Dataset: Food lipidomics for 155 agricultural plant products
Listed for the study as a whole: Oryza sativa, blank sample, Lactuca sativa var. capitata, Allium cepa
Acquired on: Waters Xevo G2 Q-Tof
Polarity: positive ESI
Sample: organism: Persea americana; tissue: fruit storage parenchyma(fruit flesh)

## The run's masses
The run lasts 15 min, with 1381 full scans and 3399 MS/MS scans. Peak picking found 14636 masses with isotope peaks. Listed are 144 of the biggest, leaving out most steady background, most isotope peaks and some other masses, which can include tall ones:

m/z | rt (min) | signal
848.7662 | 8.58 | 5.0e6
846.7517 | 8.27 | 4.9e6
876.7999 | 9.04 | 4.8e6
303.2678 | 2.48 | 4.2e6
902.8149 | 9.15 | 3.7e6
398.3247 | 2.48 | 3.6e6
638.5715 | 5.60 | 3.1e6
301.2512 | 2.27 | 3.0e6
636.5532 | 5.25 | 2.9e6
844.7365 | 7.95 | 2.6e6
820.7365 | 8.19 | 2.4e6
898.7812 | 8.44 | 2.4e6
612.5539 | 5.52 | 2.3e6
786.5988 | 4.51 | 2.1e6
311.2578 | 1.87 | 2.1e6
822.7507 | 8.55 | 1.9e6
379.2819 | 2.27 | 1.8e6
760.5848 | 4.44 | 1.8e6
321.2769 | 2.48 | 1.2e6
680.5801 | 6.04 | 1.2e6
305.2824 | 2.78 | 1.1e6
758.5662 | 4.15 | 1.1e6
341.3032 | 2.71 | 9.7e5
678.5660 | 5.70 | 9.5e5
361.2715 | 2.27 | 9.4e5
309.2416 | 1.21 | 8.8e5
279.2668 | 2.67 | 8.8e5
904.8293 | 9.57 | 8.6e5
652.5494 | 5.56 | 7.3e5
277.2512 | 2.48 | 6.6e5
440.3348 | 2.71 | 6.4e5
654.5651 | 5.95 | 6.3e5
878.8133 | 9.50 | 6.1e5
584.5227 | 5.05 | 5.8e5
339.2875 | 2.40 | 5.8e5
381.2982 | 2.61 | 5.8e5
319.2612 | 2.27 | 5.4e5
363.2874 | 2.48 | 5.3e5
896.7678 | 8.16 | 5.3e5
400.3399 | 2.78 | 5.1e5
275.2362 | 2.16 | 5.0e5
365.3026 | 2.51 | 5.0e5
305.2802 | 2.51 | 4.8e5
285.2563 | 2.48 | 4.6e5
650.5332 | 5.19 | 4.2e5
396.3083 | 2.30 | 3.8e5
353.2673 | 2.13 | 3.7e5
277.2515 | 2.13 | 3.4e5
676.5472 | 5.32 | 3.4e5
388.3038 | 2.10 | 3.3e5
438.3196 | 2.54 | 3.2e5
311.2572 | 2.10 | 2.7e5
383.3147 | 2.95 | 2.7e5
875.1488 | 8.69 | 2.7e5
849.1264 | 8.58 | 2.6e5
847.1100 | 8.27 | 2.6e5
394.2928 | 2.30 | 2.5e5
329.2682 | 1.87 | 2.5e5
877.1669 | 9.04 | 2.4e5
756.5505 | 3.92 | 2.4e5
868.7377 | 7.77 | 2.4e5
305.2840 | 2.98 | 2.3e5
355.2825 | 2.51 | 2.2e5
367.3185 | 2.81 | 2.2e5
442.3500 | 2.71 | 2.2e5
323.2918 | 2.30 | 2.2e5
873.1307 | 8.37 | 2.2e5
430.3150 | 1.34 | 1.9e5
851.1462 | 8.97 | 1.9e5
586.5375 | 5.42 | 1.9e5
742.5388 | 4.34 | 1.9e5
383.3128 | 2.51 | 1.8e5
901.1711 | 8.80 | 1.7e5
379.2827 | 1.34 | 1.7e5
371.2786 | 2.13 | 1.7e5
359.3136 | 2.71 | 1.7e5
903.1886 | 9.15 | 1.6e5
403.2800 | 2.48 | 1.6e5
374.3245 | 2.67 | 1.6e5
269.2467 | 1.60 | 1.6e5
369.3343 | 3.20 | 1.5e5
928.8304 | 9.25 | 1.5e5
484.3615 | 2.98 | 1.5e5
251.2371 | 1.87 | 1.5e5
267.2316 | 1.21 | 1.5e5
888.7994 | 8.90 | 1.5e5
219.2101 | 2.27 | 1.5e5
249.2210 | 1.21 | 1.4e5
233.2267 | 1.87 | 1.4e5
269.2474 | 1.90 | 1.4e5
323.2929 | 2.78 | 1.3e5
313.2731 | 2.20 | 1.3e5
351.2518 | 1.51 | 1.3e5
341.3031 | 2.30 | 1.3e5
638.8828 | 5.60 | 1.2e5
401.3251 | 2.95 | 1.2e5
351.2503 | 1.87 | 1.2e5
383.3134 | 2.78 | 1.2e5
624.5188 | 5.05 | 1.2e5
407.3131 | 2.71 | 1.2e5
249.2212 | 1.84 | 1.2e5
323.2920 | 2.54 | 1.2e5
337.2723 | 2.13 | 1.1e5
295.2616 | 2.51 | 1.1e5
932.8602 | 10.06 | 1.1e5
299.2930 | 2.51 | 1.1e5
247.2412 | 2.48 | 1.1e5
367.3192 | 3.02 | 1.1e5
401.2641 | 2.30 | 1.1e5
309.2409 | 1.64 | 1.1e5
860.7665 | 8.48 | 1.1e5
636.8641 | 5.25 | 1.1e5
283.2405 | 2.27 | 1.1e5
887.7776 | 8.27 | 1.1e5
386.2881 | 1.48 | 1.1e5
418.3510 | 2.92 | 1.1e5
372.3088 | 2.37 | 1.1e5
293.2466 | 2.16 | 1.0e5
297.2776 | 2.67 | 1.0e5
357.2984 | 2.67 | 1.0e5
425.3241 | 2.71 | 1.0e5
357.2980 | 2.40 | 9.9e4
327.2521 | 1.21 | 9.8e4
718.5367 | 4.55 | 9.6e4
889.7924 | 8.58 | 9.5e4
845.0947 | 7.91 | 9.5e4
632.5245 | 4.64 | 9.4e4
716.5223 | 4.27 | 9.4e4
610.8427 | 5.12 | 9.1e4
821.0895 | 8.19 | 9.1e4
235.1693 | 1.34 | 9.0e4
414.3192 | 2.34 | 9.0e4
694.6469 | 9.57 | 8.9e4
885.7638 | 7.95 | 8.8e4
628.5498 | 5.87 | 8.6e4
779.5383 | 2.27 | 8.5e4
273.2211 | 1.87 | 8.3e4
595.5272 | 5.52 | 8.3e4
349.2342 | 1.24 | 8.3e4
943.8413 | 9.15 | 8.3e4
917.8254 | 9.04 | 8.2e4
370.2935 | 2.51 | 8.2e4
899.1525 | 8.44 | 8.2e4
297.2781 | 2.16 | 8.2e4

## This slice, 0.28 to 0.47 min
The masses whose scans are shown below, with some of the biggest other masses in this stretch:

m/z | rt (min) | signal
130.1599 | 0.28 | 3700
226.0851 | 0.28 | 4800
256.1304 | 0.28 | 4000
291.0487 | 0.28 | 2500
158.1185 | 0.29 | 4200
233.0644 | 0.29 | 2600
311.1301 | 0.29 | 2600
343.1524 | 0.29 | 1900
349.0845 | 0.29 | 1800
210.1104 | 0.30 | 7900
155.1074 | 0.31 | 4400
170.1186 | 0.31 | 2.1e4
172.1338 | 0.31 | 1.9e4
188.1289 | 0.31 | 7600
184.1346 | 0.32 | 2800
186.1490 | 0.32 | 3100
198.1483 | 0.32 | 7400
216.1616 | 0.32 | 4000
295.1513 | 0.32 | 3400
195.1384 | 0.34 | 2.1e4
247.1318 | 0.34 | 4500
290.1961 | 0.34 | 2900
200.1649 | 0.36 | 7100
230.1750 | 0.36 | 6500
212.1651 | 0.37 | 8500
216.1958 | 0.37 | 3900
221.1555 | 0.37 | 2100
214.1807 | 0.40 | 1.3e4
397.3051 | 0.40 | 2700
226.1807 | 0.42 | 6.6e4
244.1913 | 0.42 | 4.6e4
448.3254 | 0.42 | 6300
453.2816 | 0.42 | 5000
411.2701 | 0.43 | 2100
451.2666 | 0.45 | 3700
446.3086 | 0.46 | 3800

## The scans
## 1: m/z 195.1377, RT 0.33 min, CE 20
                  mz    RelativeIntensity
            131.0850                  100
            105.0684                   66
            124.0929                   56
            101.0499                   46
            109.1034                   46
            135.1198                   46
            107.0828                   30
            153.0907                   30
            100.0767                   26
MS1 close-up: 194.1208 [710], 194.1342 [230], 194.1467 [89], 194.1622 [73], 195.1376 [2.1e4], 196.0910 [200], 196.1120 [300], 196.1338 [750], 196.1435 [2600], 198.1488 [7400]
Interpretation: C12H19O2+; most likely C12H18O2 as [M+H]+. No structure assigned. Some main peaks are unassigned, so the spectrum may be mixed.

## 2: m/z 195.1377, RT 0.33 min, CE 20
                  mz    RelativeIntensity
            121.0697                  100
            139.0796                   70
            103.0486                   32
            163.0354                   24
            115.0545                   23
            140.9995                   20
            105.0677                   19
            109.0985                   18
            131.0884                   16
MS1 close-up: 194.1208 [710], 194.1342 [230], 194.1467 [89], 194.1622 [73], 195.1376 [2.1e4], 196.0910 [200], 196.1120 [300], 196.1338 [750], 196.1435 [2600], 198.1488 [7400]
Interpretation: Best ion formula, uncertain: C12H19O2+. Some main peaks are unassigned, so the spectrum may be mixed.

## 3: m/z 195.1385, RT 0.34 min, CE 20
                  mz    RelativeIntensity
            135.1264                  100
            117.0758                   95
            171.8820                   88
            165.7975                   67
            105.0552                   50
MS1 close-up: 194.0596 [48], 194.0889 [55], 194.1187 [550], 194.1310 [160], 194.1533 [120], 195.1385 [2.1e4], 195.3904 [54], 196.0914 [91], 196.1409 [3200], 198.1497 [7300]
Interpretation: Best ion formula, uncertain: C12H19O2+. This scan alone may not settle the call. Some main peaks are unassigned, so the spectrum may be mixed.

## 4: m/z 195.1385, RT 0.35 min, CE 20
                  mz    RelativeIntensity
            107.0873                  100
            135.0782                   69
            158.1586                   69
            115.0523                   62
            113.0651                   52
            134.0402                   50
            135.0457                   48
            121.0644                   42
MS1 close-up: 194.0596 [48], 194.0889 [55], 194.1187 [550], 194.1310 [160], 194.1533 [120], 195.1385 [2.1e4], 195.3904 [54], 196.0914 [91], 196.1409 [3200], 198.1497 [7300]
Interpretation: Ion formula C12H19O2+; adduct and structure open. This scan alone may not settle the call. Some main peaks are unassigned, so the spectrum may be mixed.

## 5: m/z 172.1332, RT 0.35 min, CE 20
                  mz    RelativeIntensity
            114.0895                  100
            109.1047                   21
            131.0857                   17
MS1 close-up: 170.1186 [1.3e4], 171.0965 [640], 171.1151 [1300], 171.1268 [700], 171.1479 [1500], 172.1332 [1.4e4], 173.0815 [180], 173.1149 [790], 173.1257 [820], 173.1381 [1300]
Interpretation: Best ion formula, uncertain: C9H18NO2+. Some main peaks are unassigned, so the spectrum may be mixed.

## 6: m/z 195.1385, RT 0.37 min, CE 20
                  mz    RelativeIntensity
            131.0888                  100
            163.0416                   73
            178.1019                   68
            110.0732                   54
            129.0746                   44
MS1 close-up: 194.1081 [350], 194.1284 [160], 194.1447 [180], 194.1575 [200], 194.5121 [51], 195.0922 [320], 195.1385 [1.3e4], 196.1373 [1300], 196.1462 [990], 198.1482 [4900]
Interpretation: Ion formula C12H19O2+; adduct and structure open. This scan alone may not settle the call. Some main peaks are unassigned, so the spectrum may be mixed.

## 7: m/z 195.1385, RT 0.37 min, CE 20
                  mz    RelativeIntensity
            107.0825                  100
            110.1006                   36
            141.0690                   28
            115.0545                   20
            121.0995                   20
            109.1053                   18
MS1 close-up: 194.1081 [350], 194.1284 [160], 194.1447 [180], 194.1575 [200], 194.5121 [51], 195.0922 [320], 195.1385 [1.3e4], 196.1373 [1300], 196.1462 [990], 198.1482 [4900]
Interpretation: Ion formula C12H19O2+; adduct and structure open. This scan alone may not settle the call. Some main peaks are unassigned, so the spectrum may be mixed.

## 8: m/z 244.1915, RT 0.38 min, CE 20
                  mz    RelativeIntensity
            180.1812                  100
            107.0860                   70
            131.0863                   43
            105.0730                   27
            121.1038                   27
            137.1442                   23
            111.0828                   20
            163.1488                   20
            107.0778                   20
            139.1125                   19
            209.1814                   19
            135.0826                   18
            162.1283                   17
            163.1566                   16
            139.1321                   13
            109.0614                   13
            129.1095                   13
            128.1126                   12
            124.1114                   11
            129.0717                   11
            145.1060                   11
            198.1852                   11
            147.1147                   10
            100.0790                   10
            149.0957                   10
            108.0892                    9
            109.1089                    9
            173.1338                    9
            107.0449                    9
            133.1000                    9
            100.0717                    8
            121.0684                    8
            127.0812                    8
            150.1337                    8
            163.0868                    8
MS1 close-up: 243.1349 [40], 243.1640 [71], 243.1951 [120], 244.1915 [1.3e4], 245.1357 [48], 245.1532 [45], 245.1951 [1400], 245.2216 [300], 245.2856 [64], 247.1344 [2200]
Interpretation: Best ion formula, uncertain: C13H26NO3+. This scan alone may not settle the call. Some main peaks are unassigned, so the spectrum may be mixed.

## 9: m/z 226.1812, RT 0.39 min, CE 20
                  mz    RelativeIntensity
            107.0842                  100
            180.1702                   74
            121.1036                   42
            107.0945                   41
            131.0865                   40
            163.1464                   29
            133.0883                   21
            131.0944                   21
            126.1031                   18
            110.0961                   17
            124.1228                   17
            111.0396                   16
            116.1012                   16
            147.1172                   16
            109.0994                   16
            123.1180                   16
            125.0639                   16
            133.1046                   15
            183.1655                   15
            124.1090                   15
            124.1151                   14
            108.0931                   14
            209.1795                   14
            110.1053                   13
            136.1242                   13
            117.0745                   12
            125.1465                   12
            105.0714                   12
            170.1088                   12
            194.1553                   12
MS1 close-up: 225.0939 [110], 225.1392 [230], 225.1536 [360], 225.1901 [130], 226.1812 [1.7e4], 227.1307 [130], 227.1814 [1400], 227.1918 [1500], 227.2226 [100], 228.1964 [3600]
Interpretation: Mass differences fit CH4O to 194.1553. Low-mass fragments fit 110.0961 C7H12N+.

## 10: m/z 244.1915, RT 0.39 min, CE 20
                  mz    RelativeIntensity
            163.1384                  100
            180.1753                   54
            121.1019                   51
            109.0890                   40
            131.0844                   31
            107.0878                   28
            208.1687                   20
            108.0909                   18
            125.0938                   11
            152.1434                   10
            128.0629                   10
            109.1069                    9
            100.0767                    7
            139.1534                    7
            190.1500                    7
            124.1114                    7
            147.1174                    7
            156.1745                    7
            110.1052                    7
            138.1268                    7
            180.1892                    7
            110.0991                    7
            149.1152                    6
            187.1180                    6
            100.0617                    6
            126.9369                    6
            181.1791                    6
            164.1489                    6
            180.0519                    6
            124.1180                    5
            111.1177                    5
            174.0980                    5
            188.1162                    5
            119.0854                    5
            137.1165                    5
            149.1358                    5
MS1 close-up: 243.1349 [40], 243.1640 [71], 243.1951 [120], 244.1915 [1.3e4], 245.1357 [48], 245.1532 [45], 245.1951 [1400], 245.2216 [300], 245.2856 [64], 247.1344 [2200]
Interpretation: Best ion formula, uncertain: C13H26NO3+. This scan alone may not settle the call.

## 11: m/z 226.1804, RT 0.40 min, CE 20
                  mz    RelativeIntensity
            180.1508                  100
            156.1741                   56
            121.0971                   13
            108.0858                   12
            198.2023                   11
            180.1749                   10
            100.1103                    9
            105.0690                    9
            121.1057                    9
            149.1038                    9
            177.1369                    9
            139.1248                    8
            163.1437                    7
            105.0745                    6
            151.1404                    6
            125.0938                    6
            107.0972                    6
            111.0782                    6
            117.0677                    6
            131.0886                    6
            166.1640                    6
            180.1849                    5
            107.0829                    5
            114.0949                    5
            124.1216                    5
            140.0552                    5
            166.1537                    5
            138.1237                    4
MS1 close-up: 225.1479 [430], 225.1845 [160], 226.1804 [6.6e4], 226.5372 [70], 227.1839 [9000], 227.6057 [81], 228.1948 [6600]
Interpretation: Best ion formula, uncertain: C13H24NO2+. Another ion of the same compound would help confirm this. (p = 0.51).
Peak assignments: m/z 105.0690 C8H9+; m/z 156.1741 C10H22N+ (C3H2O2 lost); m/z 180.1749 C12H22N+ (CH2O2 lost)

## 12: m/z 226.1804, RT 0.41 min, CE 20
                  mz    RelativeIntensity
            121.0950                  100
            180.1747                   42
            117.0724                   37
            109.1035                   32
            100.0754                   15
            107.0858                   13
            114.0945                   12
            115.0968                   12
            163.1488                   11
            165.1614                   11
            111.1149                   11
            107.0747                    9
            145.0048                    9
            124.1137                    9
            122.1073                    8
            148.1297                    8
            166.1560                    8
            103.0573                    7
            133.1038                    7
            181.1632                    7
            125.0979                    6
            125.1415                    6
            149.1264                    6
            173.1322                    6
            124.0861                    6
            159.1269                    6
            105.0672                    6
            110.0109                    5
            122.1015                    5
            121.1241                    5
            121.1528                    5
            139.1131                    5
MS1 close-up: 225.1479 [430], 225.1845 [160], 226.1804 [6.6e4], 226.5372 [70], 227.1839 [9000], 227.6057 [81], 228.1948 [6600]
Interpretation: Best ion formula, uncertain: C13H24NO2+. Another ion of the same compound would help confirm this. Some main peaks are unassigned, so the spectrum may be mixed.

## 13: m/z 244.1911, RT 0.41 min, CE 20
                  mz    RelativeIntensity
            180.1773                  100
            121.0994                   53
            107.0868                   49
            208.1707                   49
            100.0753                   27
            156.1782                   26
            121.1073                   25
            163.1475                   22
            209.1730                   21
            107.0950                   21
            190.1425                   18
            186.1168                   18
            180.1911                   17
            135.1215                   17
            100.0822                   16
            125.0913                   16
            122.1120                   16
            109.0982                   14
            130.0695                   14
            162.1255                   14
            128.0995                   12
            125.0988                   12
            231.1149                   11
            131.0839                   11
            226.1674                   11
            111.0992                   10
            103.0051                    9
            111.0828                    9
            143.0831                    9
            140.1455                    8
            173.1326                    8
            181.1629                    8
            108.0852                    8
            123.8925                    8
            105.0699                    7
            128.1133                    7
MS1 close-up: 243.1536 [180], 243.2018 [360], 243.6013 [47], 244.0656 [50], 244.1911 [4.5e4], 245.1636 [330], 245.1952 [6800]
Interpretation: Best ion formula, uncertain: C13H26NO3+. This scan alone may not settle the call. Some main peaks are unassigned, so the spectrum may be mixed.

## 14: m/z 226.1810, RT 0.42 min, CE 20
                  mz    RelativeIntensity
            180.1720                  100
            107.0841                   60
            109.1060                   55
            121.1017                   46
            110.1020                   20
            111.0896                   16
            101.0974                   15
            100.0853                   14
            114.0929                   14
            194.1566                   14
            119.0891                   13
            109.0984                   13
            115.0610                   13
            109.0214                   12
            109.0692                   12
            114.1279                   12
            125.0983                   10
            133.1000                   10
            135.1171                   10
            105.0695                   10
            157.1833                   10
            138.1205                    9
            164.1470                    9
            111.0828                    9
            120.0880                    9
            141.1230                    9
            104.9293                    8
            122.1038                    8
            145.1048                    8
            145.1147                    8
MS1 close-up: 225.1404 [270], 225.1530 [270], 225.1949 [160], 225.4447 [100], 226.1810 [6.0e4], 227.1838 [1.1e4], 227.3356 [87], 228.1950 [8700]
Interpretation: Best ion formula, uncertain: C13H24NO2+. Another ion of the same compound would help confirm this.

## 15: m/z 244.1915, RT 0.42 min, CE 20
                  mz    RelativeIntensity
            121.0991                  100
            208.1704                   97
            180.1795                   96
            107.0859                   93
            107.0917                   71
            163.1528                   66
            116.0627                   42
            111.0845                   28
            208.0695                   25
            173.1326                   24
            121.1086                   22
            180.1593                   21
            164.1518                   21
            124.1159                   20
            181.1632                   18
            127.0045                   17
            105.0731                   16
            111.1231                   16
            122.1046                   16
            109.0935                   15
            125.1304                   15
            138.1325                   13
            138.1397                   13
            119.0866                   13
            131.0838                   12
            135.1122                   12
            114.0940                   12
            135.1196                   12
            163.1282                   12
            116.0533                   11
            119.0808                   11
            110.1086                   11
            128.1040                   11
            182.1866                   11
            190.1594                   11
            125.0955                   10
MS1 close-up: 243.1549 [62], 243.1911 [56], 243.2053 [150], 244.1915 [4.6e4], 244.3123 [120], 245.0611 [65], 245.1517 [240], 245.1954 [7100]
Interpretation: Best ion formula, uncertain: C13H26NO3+. This scan alone may not settle the call. Some main peaks are unassigned, so the spectrum may be mixed.

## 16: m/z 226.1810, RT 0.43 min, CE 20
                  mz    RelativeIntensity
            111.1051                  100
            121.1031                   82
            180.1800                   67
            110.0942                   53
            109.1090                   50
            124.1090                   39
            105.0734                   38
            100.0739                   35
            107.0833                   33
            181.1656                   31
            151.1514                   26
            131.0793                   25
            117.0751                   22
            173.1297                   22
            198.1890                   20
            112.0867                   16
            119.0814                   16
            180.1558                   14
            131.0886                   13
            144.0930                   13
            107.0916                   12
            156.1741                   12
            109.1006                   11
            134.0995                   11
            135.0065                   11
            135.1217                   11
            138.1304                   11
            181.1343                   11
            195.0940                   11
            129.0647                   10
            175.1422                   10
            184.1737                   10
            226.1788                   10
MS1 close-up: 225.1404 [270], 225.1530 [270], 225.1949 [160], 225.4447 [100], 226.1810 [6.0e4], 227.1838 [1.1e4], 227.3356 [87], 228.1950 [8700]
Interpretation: Best ion formula, uncertain: C13H24NO2+. The call may need more than this one scan. Some main peaks are unassigned, so the spectrum may be mixed.

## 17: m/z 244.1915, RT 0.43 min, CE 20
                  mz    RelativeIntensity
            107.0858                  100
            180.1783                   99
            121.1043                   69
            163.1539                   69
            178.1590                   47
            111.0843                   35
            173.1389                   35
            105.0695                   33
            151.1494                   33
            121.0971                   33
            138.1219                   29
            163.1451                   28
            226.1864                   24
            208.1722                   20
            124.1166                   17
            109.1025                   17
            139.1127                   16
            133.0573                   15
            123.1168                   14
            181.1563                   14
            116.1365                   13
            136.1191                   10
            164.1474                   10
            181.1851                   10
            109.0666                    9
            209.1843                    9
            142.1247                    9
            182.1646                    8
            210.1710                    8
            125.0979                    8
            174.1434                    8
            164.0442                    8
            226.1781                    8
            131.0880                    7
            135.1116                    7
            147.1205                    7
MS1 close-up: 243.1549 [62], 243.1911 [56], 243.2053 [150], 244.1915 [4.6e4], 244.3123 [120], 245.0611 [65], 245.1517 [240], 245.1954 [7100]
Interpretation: Best ion formula, uncertain: C13H26NO3+. This scan alone may not settle the call. Some main peaks are unassigned, so the spectrum may be mixed.

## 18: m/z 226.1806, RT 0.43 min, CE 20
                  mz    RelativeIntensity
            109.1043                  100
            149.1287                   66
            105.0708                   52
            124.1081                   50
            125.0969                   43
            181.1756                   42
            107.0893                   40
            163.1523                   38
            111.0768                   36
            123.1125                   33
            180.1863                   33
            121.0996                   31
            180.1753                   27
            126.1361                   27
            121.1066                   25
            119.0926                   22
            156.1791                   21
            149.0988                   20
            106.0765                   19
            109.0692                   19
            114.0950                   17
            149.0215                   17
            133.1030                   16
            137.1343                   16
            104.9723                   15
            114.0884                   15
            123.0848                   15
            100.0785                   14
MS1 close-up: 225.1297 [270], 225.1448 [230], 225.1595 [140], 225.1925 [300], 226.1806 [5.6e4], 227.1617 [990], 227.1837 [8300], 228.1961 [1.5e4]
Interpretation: Best ion formula, uncertain: C13H24NO2+. The call may need more than this one scan. Some main peaks are unassigned, so the spectrum may be mixed.

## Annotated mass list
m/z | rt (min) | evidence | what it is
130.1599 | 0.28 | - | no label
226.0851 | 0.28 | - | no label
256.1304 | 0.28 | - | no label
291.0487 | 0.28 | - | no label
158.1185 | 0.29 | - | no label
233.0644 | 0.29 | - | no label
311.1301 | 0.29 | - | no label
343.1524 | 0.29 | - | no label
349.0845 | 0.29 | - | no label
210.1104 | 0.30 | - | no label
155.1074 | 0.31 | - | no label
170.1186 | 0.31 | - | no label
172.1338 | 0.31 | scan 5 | tentatively C9H18NO2+ (the spectrum may be mixed)
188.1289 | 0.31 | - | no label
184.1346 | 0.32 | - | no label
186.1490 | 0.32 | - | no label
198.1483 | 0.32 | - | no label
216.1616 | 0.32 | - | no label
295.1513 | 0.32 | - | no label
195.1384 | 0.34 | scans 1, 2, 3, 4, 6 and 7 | probably C12H18O2 [M+H]+ (the spectrum may be mixed)
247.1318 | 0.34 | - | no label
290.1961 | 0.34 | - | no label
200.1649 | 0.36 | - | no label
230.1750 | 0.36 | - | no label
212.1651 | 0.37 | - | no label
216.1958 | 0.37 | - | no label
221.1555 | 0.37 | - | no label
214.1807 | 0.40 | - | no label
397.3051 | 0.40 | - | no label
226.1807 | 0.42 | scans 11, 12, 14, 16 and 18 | tentatively C13H24NO2+
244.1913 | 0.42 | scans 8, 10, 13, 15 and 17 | tentatively C13H26NO3+ (the spectrum may be mixed)
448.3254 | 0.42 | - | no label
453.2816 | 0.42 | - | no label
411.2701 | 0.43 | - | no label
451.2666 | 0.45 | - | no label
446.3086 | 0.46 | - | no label